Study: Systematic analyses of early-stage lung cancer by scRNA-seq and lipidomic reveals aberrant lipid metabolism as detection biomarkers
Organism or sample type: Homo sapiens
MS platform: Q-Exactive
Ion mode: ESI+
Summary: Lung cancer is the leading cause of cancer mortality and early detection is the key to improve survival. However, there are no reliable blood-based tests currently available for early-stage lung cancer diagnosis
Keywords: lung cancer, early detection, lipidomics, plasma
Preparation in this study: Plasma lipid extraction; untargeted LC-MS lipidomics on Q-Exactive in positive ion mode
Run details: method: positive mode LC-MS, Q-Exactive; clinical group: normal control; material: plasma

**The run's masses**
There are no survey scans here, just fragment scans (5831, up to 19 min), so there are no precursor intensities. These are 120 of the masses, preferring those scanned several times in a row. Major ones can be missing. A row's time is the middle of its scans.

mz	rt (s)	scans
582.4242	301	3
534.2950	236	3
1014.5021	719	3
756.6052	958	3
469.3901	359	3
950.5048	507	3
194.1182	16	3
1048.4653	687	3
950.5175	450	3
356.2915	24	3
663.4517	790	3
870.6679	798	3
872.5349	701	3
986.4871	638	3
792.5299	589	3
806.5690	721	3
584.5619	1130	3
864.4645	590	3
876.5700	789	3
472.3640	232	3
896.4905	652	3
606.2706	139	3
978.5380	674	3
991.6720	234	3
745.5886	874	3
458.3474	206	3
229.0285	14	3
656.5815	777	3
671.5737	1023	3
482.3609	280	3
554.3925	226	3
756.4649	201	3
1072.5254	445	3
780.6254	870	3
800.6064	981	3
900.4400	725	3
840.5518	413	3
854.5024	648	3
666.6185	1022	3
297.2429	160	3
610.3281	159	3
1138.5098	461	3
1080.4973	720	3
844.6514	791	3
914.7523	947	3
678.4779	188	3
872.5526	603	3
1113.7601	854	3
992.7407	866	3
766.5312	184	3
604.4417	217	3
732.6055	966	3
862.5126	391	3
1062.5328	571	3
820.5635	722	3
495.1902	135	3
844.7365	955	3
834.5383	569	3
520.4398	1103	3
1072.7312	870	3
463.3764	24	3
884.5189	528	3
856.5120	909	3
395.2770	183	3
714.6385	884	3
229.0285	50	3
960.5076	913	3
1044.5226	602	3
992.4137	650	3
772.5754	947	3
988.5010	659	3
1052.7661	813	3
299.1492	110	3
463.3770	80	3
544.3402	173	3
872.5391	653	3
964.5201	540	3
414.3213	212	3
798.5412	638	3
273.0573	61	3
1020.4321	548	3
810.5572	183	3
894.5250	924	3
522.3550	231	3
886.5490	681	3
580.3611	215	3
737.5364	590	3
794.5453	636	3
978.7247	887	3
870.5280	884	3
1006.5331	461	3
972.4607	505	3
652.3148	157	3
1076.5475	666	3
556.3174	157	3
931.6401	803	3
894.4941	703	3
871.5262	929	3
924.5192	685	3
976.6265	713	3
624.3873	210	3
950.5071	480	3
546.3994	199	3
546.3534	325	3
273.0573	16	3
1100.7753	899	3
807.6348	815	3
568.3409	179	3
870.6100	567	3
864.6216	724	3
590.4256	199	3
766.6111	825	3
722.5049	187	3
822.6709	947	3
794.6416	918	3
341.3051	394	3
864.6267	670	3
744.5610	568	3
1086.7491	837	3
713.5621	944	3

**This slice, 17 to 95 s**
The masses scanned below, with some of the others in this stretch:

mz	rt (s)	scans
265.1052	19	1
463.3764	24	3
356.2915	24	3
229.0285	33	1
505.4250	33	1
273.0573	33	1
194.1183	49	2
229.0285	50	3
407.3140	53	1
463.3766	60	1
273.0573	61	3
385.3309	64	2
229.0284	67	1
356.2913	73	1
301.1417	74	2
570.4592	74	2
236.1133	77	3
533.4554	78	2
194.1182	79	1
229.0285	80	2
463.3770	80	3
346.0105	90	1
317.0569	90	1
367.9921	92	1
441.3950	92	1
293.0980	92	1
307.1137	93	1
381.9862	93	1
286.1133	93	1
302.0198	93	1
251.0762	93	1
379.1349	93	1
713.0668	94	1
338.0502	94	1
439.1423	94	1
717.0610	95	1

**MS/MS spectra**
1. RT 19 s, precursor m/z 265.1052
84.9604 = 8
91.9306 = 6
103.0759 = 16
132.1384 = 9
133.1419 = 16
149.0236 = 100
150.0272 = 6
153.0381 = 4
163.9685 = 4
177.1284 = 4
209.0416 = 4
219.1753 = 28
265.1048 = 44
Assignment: By mass alone: 132.1384 C7H18NO+. Formula candidates: C14H17O5+, score 0.08.

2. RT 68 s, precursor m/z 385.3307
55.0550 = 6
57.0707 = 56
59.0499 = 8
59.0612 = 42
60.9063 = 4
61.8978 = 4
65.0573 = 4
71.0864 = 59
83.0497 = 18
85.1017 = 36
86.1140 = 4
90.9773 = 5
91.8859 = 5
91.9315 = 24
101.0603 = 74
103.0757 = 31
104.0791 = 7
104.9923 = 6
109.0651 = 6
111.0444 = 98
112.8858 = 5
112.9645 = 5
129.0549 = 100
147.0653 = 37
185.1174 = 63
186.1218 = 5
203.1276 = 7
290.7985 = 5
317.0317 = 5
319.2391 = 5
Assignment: Ion C23H45O4+, likely [M+H]+ of C23H44O4; structure open. Estimated probability 0.77. Likely class: Fatty Acyls.
Peak formulas, by exact mass:
- 55.0550: C4H7+
- 57.0707: C4H9+
- 59.0499: C3H7O+
- 71.0864: C5H11+
- 83.0497: C5H7O+
- 85.1017: C6H13+
- 101.0603: C5H9O2+
- 103.0757: C5H11O2+
- 109.0651: C7H9O+
- 111.0444: C6H7O2+
- 129.0549: C6H9O3+
- 147.0653: C6H11O4+
- 185.1174: C10H17O3+
- 203.1276: C10H19O4+
Chance of each structure for C23H44O4 [M+H]+:
- 8% CCCCCCCCCCCCCOC(=O)CCCCC(=O)OCC(C)C (in silico)
- 3% CCCCCCCCCCCCCOC(=O)CCCCC(=O)OCCCC (in silico)
- 89% other

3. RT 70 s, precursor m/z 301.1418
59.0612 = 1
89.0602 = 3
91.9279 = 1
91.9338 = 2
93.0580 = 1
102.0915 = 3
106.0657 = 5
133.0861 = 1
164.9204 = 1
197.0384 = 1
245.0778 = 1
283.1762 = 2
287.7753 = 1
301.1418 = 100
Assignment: By mass alone: 106.0657 C7H8N+, 89.0602 C4H9O2+, 59.0612 C2H7N2+.

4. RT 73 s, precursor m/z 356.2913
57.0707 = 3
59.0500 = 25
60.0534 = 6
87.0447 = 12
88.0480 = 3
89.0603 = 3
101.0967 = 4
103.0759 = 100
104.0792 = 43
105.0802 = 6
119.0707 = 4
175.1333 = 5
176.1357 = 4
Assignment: Ion C17H40NO6+, likely [M+NH4]+ of C17H36O6; structure open. The selected precursor is its M+2 isotope peak. Estimated probability 0.73.

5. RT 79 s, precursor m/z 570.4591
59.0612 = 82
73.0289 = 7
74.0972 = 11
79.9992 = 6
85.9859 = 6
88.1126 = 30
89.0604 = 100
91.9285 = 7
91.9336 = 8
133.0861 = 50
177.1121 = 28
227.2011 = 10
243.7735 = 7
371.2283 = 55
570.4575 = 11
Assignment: By mass alone: 89.0604 C4H9O2+, 88.1126 C5H14N+, 74.0972 C4H12N+, 73.0289 C3H5O2+, 59.0612 C2H7N2+.

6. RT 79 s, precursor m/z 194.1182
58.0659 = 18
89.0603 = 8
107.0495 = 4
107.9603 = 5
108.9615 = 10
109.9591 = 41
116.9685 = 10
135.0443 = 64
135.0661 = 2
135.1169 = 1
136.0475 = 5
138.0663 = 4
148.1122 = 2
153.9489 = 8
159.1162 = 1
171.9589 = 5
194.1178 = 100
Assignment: Ion C11H16NO2+, likely [M+H]+ of C11H15NO2; structure open. Estimated probability 0.87.
Peak formulas, by exact mass:
- 58.0659: C3H8N+
- 107.0495: C7H7O+
- 135.0443: C8H7O2+
- 194.1178: C11H16NO2+ precursor

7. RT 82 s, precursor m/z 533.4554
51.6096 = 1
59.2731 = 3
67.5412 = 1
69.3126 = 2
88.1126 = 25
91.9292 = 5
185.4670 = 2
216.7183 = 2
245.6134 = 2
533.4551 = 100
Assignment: Ion formula C32H62NaO4+; adduct and structure open. Another ion of the same compound would help confirm this.

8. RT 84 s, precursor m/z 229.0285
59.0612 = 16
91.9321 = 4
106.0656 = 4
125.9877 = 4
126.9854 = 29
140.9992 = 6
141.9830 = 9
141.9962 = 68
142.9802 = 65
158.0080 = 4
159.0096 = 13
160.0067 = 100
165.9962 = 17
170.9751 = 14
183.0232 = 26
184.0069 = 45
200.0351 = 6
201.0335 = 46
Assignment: Reads as metal adduct ion. Estimated probability 0.65.

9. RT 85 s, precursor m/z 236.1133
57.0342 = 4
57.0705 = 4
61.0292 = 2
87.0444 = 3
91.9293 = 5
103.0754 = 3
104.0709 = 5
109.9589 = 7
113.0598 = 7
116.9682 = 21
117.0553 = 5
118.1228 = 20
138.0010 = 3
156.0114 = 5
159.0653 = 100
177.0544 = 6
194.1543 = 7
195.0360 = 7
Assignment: [M+NH4]+ of C9H14O6; a weak lead is triacetin, CC(=O)OCC(COC(C)=O)OC(C)=O or something close to it. Estimated probability 0.70.
Peak formulas, by exact mass:
- 57.0342: C3H5O+
- 113.0598: C6H9O2+
- 117.0553: C5H9O3+
- 159.0653: C7H11O4+
Chance of each structure for C9H14O6 [M+NH4]+:
- 44% triacetin, CC(=O)OCC(COC(C)=O)OC(C)=O
- 56% other

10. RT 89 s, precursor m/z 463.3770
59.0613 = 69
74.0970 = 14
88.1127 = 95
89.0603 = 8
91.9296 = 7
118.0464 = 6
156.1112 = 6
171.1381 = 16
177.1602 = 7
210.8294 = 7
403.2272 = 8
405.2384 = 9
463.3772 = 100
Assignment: Ion formula C27H52NaO4+; adduct and structure open. Another ion of the same compound would help confirm this. Some main peaks are unassigned, so the spectrum may be mixed.

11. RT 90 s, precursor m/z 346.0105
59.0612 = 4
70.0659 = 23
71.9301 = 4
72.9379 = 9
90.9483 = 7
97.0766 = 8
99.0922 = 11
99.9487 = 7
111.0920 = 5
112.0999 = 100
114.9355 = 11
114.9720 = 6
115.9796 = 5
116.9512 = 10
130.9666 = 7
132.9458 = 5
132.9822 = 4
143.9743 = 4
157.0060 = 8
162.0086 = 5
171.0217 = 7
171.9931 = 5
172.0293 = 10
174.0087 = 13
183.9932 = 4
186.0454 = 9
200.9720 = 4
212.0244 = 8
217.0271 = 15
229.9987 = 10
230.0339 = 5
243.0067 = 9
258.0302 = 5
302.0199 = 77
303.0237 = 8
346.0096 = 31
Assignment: By mass alone: 111.0920 C6H11N2+, 99.0922 C5H11N2+, 97.0766 C5H9N2+, 70.0659 C4H8N+.

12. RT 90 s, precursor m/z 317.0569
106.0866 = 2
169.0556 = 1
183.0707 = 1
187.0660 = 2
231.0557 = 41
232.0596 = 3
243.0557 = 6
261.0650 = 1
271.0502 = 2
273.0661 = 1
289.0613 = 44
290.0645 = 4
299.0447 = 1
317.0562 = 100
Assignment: Formula candidates: C13H14N2NaO4S+, score 0.23.

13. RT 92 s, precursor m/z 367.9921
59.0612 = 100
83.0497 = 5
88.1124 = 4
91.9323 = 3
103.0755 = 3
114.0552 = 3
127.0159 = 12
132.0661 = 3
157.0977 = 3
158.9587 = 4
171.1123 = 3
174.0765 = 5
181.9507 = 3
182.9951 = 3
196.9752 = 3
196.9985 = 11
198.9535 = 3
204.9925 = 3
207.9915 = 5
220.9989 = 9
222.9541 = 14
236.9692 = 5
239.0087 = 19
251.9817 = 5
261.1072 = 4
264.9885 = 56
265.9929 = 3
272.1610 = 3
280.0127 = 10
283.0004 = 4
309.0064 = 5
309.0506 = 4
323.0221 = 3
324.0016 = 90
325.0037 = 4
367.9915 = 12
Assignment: Reads as metal adduct ion. This scan alone may not settle the call. Estimated probability 0.73.

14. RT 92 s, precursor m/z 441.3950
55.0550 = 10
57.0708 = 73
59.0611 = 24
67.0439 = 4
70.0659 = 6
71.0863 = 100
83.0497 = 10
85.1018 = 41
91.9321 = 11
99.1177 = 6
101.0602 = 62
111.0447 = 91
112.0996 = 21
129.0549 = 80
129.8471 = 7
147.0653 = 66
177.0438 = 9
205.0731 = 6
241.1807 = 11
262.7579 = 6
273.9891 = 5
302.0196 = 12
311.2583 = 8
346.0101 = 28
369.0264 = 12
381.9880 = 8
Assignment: Ion C27H53O4+, likely [M+H]+ of C27H52O4; structure open. Estimated probability 0.86. Likely class: Fatty Acyls.
Peak formulas, by exact mass:
- 55.0550: C4H7+
- 57.0708: C4H9+
- 71.0863: C5H11+
- 83.0497: C5H7O+
- 85.1018: C6H13+
- 99.1177: C7H15+
- 101.0602: C5H9O2+
- 111.0447: C6H7O2+
- 129.0549: C6H9O3+
- 147.0653: C6H11O4+
- 241.1807: C14H25O3+
- 311.2583: C19H35O3+
Chance of each structure for C27H52O4 [M+H]+:
- 14% CCCCCCCCCCCCCOC(=O)CCCCC(=O)OCCCCCCCC (in silico)
- 86% other

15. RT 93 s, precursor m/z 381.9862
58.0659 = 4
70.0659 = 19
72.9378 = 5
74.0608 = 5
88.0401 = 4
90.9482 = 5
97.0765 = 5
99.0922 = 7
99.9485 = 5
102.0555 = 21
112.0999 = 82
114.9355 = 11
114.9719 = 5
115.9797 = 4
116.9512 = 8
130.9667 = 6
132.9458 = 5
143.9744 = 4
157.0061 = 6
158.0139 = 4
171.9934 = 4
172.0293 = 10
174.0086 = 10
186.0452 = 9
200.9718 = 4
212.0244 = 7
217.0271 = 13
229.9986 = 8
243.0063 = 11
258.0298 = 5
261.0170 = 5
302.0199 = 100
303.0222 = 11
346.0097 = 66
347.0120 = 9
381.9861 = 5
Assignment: Likely iron adduct ion: FeC13H12NO9+. Estimated probability 0.62.

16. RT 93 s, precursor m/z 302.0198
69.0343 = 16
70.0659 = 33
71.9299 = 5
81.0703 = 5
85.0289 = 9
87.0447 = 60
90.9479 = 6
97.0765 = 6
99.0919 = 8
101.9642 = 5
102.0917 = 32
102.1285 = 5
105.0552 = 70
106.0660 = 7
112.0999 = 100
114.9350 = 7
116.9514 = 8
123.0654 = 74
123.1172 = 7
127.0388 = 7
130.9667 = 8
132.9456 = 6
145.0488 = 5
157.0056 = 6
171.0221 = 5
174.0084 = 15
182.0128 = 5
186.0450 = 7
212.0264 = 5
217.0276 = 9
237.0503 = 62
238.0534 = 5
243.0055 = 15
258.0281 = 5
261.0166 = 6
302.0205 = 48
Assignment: By mass alone: 105.0552 C4H9O3+, 99.0919 C5H11N2+, 97.0765 C5H9N2+, 87.0447 C4H7O2+, 85.0289 C4H5O2+, 81.0703 C6H9+, 70.0659 C4H8N+, 69.0343 C4H5O+.

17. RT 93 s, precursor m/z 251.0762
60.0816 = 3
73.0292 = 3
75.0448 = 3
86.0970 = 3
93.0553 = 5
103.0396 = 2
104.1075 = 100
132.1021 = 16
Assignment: Tentative composition C9H15O8+. This scan alone may not settle the call. Some main peaks are unassigned, so the spectrum may be mixed.

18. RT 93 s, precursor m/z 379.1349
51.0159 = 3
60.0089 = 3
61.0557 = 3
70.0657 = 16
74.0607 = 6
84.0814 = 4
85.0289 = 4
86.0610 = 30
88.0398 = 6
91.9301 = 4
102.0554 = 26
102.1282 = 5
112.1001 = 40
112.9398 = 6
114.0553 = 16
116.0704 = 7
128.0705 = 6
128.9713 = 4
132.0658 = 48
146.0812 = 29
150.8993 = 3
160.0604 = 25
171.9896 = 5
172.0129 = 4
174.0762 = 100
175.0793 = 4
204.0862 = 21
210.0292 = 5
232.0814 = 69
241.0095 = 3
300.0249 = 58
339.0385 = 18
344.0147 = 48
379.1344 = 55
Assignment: Ion C14H23N2O10+, likely [M+H]+ of C14H22N2O10; structure open. Estimated probability 0.79. Likely class: Carboxylic acids and derivatives.
Peak formulas, by exact mass:
- 70.0657: C4H8N+
- 74.0607: C3H8NO+
- 84.0814: C5H10N+
- 86.0610: C4H8NO+
- 88.0398: C3H6NO2+
- 102.0554: C4H8NO2+
- 102.1282: C6H16N+
- 114.0553: C5H8NO2+
- 116.0704: C5H10NO2+
- 128.0705: C6H10NO2+
- 132.0658: C5H10NO3+
- 146.0812: C6H12NO3+
- 160.0604: C6H10NO4+
- 174.0762: C7H12NO4+
- 204.0862: C8H14NO5+
- 232.0814: C9H14NO6+
- 379.1344: C14H23N2O10+ precursor

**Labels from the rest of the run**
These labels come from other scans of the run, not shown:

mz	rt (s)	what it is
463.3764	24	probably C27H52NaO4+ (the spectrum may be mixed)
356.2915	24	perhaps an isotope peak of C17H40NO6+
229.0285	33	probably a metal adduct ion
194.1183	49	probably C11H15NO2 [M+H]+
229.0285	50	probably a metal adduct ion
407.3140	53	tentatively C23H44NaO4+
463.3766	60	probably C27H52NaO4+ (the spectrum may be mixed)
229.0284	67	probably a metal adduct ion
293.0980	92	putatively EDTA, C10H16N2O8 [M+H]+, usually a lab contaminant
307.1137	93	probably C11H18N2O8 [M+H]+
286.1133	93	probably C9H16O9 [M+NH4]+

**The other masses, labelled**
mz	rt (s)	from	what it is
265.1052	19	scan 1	not assigned
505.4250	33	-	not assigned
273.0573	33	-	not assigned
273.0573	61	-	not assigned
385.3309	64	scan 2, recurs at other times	probably C23H44O4 [M+H]+ (perhaps background, or a peak's tail)
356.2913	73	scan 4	perhaps an isotope peak of C17H40NO6+
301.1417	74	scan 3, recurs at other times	not assigned (perhaps background, or a peak's tail)
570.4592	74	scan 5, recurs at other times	not assigned (perhaps background, or a peak's tail)
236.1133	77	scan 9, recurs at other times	tentatively triacetin or an isomer, C9H14O6 [M+NH4]+ (perhaps background, or a peak's tail)
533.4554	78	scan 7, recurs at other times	probably C32H62NaO4+ (perhaps background, or a peak's tail)
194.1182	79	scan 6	probably C11H15NO2 [M+H]+
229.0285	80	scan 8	probably a metal adduct ion
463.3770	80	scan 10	probably C27H52NaO4+ (the spectrum may be mixed)
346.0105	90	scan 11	not assigned
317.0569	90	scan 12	not assigned
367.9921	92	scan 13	probably a metal adduct ion
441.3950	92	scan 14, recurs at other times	probably C27H52O4 [M+H]+ (perhaps background, or a peak's tail)
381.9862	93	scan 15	probably an iron adduct ion
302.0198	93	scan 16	not assigned
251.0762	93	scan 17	tentatively C9H15O8+ (the spectrum may be mixed)
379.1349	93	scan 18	probably C14H22N2O10 [M+H]+
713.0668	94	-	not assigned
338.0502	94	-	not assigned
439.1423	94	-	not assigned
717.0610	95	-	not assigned